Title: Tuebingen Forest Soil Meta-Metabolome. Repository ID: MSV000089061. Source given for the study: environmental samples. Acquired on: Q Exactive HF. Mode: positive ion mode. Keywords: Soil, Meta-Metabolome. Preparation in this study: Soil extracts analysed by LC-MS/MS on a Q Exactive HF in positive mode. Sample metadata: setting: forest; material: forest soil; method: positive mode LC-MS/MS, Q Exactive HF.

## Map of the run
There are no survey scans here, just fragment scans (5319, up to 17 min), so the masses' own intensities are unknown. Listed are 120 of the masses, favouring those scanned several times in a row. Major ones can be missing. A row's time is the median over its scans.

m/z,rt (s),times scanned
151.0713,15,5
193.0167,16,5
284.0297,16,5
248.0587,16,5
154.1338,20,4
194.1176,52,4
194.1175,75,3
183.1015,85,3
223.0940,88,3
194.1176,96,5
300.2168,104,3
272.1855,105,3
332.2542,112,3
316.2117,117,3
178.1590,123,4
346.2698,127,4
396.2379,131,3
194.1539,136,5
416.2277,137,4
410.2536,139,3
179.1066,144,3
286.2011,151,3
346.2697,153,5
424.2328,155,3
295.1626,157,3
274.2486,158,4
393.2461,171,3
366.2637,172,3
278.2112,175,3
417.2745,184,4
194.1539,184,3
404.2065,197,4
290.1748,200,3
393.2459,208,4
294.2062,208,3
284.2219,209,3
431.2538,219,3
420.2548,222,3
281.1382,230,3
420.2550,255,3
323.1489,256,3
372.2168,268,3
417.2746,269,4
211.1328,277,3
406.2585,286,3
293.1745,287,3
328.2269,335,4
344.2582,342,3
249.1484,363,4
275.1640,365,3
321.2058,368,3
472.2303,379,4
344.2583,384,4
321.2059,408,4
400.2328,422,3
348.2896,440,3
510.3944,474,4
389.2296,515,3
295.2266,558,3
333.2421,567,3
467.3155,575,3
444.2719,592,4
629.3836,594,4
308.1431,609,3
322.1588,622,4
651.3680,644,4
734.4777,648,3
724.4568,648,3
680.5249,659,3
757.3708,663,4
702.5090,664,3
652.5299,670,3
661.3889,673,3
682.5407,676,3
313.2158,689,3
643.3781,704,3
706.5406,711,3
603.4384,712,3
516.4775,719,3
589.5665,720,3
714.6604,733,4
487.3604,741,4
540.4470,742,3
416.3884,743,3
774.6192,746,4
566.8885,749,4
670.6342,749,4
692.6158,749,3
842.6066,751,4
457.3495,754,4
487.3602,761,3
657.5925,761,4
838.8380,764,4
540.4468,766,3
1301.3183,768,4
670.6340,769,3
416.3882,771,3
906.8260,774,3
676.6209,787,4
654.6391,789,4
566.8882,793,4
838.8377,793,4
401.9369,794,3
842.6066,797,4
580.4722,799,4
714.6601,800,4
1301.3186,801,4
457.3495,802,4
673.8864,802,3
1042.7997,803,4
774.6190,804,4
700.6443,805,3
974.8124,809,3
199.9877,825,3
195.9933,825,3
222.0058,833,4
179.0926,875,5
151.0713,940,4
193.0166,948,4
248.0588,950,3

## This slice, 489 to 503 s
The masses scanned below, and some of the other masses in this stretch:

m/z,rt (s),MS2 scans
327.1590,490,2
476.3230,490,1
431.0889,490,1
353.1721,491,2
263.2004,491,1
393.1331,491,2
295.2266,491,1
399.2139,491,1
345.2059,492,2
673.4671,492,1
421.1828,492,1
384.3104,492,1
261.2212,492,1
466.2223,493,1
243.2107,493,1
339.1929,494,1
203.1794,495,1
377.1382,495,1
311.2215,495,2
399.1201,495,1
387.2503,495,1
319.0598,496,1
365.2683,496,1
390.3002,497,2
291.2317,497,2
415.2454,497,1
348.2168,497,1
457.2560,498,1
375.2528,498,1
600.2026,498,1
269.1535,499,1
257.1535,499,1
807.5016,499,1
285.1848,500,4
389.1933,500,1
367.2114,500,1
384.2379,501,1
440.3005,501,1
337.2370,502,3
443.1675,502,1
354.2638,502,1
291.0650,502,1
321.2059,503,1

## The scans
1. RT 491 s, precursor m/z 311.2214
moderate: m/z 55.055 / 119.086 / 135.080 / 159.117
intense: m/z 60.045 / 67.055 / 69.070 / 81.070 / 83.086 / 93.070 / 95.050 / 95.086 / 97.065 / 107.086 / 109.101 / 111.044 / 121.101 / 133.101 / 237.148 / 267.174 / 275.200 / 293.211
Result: Composition C18H31O4+; not identified further. (p = 1.00).
Peak assignments: 55.055 C4H7+ | 67.055 C5H7+ | 69.070 C5H9+ | 81.070 C6H9+ | 83.086 C6H11+ | 93.070 C7H9+ | 95.050 C6H7O+ | 95.086 C7H11+ | 97.065 C6H9O+ | 107.086 C8H11+ | 109.101 C8H13+ | 111.044 C6H7O2+ | 119.086 C9H11+ | 135.080 C9H11O+ | 275.200 C18H27O2+ (2 H2O lost) | 293.211 C18H29O3+ (H2O lost)

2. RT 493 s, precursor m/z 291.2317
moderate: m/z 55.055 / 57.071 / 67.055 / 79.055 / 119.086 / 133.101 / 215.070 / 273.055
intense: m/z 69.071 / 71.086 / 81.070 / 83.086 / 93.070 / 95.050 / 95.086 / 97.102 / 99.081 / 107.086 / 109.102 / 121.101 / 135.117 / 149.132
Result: Composition C19H31O2+; not identified further. (p = 1.00).
Peak assignments: 55.055 C4H7+ | 57.071 C4H9+ | 67.055 C5H7+ | 69.071 C5H9+ | 71.086 C5H11+ | 79.055 C6H7+ | 81.070 C6H9+ | 83.086 C6H11+ | 93.070 C7H9+ | 95.050 C6H7O+ | 95.086 C7H11+ | 97.102 C7H13+ | 99.081 C6H11O+ | 107.086 C8H11+ | 109.102 C8H13+ | 119.086 C9H11+ | 149.132 C11H17+

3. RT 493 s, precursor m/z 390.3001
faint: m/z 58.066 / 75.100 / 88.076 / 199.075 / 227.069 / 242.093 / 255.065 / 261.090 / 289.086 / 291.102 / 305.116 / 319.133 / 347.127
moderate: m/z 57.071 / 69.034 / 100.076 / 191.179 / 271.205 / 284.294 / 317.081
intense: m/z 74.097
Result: Ion C24H40NO3+, likely [M+H]+ of C24H39NO3; structure open. (p = 0.77).
Peak assignments: 57.071 C4H9+ | 58.066 C3H8N+ | 69.034 C4H5O+ | 74.097 C4H12N+ | 100.076 C5H10NO+ | 191.179 C14H23+ | 271.205 C19H27O+

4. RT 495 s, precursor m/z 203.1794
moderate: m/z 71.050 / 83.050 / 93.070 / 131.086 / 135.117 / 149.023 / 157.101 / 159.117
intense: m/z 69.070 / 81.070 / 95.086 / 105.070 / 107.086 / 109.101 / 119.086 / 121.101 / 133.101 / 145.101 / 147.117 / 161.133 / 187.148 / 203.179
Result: Composition C15H23+; not identified further. (p = 1.00).
Peak assignments: 69.070 C5H9+ | 81.070 C6H9+ | 93.070 C7H9+ | 95.086 C7H11+ | 105.070 C8H9+ (C7H14 lost) | 107.086 C8H11+ (C7H12 lost) | 109.101 C8H13+ (C7H10 lost) | 119.086 C9H11+ (C6H12 lost) | 161.133 C12H17+ (C3H6 lost) | 187.148 C14H19+ (CH4 lost) | 203.179 precursor

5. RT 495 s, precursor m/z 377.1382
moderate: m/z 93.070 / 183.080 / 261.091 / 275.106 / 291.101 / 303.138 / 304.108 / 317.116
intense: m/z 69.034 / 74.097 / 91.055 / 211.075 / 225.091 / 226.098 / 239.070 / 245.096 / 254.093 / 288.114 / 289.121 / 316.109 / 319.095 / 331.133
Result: Neutral losses: CH2O2 to 331.133, C2H2O3 to 303.138, C5H8O4 to 245.096. Low-mass fragments fit 93.070 C7H9+, 91.055 C7H7+, 74.097 C4H12N+.

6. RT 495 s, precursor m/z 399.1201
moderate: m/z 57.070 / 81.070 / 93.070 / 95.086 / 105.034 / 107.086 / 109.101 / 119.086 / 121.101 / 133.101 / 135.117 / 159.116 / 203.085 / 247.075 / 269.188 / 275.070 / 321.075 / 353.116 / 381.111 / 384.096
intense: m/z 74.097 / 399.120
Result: Neutral losses: H2O to 381.111, CH2O2 to 353.116. Low-mass fragments fit 119.086 C9H11+, 109.101 C8H13+, 107.086 C8H11+, 95.086 C7H11+, 93.070 C7H9+, 74.097 C4H12N+.

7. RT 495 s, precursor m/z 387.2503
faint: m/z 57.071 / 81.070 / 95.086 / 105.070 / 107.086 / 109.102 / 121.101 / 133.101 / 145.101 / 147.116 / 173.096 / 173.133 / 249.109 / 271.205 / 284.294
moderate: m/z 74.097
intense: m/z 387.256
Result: Low-mass fragments fit 74.097 C4H12N+.

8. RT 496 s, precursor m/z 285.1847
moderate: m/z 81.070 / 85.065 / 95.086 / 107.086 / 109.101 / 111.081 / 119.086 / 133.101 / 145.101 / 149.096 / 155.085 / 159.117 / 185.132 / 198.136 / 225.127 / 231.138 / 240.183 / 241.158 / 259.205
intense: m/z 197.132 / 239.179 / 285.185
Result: Composition C19H25O2+; not identified further. (p = 1.00).
Peak assignments: 81.070 C6H9+ | 85.065 C5H9O+ | 95.086 C7H11+ | 107.086 C8H11+ | 109.101 C8H13+ | 111.081 C7H11O+ | 119.086 C9H11+ | 155.085 C12H11+ | 185.132 C14H17+ | 197.132 C15H17+ (C4H8O2 lost) | 225.127 C16H17O+ (C3H8O lost) | 231.138 C15H19O2+ (C4H6 lost) | 239.179 C18H23+ (CH2O2 lost) | 241.158 C17H21O+ (C2H4O lost) | 285.185 precursor

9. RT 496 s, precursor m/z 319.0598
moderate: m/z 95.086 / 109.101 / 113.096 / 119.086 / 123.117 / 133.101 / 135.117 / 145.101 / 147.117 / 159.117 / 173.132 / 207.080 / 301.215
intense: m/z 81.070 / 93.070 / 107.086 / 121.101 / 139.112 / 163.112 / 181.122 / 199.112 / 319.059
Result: Low-mass fragments fit 139.112 C9H15O+, 119.086 C9H11+, 113.096 C7H13O+, 109.101 C8H13+, 107.086 C8H11+, 95.086 C7H11+, 93.070 C7H9+, 81.070 C6H9+.

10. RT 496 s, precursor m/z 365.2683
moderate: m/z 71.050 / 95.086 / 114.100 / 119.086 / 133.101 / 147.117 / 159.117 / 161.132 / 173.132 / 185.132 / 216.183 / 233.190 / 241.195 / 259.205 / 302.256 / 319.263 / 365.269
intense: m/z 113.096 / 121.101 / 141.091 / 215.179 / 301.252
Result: Composition C22H37O4+; not identified further. (p = 0.94).
Peak assignments: 71.050 C4H7O+ | 95.086 C7H11+ | 113.096 C7H13O+ | 119.086 C9H11+ | 141.091 C8H13O2+ | 161.132 C12H17+ | 185.132 C14H17+ | 215.179 C16H23+ | 233.190 C16H25O+ | 301.252 C21H33O+ (CH2O2 + H2O lost) | 319.263 C21H35O2+ (CH2O2 lost) | 365.269 precursor

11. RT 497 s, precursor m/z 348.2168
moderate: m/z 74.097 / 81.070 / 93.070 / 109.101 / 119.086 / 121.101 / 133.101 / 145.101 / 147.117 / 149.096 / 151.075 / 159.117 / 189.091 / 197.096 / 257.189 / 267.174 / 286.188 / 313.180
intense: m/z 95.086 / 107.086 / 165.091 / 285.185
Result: Composition C20H30NO4+; not identified further. (p = 1.00).
Peak assignments: 81.070 C6H9+ | 93.070 C7H9+ | 95.086 C7H11+ | 107.086 C8H11+ | 109.101 C8H13+ | 119.086 C9H11+ | 151.075 C9H11O2+ | 165.091 C10H13O2+ | 189.091 C12H13O2+ | 267.174 C19H23O+ | 285.185 C19H25O2+ (CH5NO2 lost) | 313.180 C20H25O3+ (H2O + NH3 lost)

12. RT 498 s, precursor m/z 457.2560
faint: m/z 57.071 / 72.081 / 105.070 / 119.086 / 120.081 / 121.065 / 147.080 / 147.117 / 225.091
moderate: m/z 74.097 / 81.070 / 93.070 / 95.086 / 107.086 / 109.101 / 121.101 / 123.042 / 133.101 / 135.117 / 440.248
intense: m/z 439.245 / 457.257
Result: Ion C25H38NaO6+, likely [M+Na]+ of C25H38O6; structure open. (p = 0.91). Class: Prenol lipids.
Peak assignments: 57.071 C4H9+ | 81.070 C6H9+ | 93.070 C7H9+ | 95.086 C7H11+ | 105.070 C8H9+ | 107.086 C8H11+ | 109.101 C8H13+ | 119.086 C9H11+ | 121.065 C8H9O+ | 123.042 C5H8NaO2+ | 147.080 C10H11O+ | 225.091 C15H13O2+ | 439.245 C25H36NaO5+ (H2O lost) | 457.257 precursor

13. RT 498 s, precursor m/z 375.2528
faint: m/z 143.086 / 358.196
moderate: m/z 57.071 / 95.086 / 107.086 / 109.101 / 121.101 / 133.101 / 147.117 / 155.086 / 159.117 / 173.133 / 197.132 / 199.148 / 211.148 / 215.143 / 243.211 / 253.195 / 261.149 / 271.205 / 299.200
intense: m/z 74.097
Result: Best ion formula, uncertain: C23H35O4+. Much of the strong signal is not assigned to this ion.

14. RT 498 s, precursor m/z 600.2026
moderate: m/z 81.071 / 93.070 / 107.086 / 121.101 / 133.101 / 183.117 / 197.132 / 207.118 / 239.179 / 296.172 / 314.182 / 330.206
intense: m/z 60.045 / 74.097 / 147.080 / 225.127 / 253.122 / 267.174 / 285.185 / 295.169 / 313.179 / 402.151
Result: Low-mass fragments fit 147.080 C10H11O+, 107.086 C8H11+, 93.070 C7H9+, 74.097 C4H12N+.

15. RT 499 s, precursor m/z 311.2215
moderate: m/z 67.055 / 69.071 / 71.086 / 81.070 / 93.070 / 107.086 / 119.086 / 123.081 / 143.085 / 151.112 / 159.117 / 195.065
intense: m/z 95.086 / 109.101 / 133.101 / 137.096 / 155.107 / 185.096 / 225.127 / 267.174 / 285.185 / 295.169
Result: Composition C18H31O4+; not identified further. (p = 0.98).
Peak assignments: 67.055 C5H7+ | 69.071 C5H9+ | 71.086 C5H11+ | 81.070 C6H9+ | 93.070 C7H9+ | 95.086 C7H11+ | 107.086 C8H11+ | 109.101 C8H13+ | 119.086 C9H11+ | 123.081 C8H11O+ | 137.096 C9H13O+ | 143.085 C11H11+ | 151.112 C10H15O+ | 155.107 C9H15O2+

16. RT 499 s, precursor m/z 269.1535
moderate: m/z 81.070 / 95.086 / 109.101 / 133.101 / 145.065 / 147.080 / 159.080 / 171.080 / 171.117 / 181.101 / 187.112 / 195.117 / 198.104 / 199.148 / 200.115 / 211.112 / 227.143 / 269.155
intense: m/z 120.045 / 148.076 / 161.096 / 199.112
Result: Composition C18H21O2+; not identified further. (p = 0.96).
Peak assignments: 81.070 C6H9+ | 95.086 C7H11+ | 109.101 C8H13+ | 145.065 C10H9O+ | 147.080 C10H11O+ | 159.080 C11H11O+ | 161.096 C11H13O+ | 171.080 C12H11O+ (C6H10O lost) | 171.117 C13H15+ (C5H6O2 lost) | 181.101 C14H13+ (C4H8O2 lost) | 187.112 C13H15O+ (C5H6O lost) | 195.117 C15H15+ (C3H6O2 lost) | 198.104 C14H14O+• | 199.112 C14H15O+ (C4H6O lost) | 199.148 C15H19+ (C3H2O2 lost) | 211.112 C15H15O+ (C3H6O lost) | 227.143 C16H19O+ (C2H2O lost) | 269.155 precursor

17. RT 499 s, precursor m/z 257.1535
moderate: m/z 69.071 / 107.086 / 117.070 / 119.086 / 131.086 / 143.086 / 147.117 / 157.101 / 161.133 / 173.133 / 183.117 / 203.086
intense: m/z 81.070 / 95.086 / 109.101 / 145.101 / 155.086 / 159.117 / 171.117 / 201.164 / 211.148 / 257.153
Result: Formula only (level 4): ion C17H21O2+; adduct uncertain.
Peak assignments: 69.071 C5H9+ | 81.070 C6H9+ | 95.086 C7H11+ | 107.086 C8H11+ | 109.101 C8H13+ | 117.070 C9H9+ | 119.086 C9H11+ | 143.086 C11H11+ | 155.086 C12H11+ | 157.101 C12H13+ | 161.133 C12H17+ (C5H4O2 lost) | 171.117 C13H15+ (C4H6O2 lost) | 183.117 C14H15+ (C3H6O2 lost) | 201.164 C15H21+ (C2O2 lost) | 211.148 C16H19+ (CH2O2 lost) | 257.153 precursor

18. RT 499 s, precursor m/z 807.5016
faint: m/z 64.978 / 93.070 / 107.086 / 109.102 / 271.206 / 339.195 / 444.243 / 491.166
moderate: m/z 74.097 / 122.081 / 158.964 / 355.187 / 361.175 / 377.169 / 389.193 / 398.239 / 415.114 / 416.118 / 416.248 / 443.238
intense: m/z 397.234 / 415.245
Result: Best ion formula, uncertain: C46H72NaO10+.

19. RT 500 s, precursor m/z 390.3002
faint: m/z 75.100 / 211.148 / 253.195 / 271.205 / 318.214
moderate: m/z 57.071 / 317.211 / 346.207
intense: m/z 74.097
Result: Composition C24H40NO3+; not identified further. (p = 0.99).
Peak assignments: 57.071 C4H9+ | 271.205 C19H27O+ | 317.211 C20H29O3+ (C4H11N lost)

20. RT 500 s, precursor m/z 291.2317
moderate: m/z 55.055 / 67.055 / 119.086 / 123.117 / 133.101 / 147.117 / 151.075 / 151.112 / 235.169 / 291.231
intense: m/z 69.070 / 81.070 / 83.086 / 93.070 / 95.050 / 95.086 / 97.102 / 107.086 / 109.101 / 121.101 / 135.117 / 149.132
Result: Composition C19H31O2+; not identified further. (p = 1.00).
Peak assignments: 55.055 C4H7+ | 67.055 C5H7+ | 69.070 C5H9+ | 81.070 C6H9+ | 83.086 C6H11+ | 93.070 C7H9+ | 95.050 C6H7O+ | 95.086 C7H11+ | 97.102 C7H13+ | 107.086 C8H11+ | 109.101 C8H13+ | 119.086 C9H11+ | 149.132 C11H17+ | 151.075 C9H11O2+ | 151.112 C10H15O+ | 235.169 C15H23O2+ (C4H8 lost) | 291.231 precursor

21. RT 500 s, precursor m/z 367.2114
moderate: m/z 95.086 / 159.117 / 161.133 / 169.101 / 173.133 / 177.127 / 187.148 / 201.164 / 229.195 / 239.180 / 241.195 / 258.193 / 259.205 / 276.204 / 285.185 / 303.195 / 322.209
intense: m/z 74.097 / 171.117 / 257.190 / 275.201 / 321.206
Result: Ion C20H31O6+, likely [M+H]+ of C20H30O6; structure open. (p = 0.93).
Peak assignments: 95.086 C7H11+ | 161.133 C12H17+ | 169.101 C13H13+ | 171.117 C13H15+ | 177.127 C12H17O+ | 187.148 C14H19+ | 201.164 C15H21+ | 229.195 C17H25+ | 239.180 C18H23+ | 241.195 C18H25+ | 257.190 C18H25O+ | 275.201 C18H27O2+ (C2H4O4 lost) | 285.185 C19H25O2+ | 303.195 C19H27O3+ (CH2O2 + H2O lost) | 321.206 C19H29O4+ (CH2O2 lost)

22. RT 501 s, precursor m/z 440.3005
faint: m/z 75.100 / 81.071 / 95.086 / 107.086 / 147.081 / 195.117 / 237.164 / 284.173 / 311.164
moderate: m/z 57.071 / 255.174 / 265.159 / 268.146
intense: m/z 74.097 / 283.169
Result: Best ion formula, uncertain: C24H42NO6+. This spectrum alone may not be enough to confirm it. (p = 0.66).
Peak assignments: 57.071 C4H9+ | 237.164 C18H21+

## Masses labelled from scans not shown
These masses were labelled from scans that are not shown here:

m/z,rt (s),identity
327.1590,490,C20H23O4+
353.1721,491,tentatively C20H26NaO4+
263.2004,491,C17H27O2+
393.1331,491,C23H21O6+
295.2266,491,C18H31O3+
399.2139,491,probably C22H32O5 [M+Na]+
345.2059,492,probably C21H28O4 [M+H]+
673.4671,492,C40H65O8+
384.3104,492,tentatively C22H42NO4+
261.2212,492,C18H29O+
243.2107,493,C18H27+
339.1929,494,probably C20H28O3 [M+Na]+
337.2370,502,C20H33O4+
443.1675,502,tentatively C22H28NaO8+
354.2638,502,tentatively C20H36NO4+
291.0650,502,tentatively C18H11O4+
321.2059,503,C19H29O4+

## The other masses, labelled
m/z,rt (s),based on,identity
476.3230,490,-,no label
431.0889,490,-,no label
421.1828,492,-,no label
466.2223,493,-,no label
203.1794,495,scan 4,C15H23+
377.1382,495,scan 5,no label
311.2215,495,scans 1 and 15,C18H31O4+
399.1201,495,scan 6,no label
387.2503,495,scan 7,no label
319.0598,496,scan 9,no label
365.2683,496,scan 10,C22H37O4+
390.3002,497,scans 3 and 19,probably C24H39NO3 [M+H]+
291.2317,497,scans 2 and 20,C19H31O2+
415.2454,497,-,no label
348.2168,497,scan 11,C20H30NO4+
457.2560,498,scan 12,probably C25H38O6 [M+Na]+
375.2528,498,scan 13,tentatively C23H35O4+ (the spectrum may be mixed)
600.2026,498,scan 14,no label
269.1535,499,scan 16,C18H21O2+
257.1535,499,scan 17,C17H21O2+
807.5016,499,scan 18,tentatively C46H72NaO10+
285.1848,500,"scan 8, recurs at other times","C19H25O2+ (perhaps background, or a peak's tail)"
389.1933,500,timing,probably [M+Na]+ of the molecule that gives 367.2114 (C20H30O6)
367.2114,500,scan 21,probably C20H30O6 [M+H]+
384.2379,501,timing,probably [M+NH4]+ of the molecule that gives 367.2114 (C20H30O6)
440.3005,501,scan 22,tentatively C24H42NO6+

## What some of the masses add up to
- At 500 s, 3 masses probably come from one molecule, C20H30O6: 367.2114 [M+H]+, 389.1933 [M+Na]+ and 384.2379 [M+NH4]+.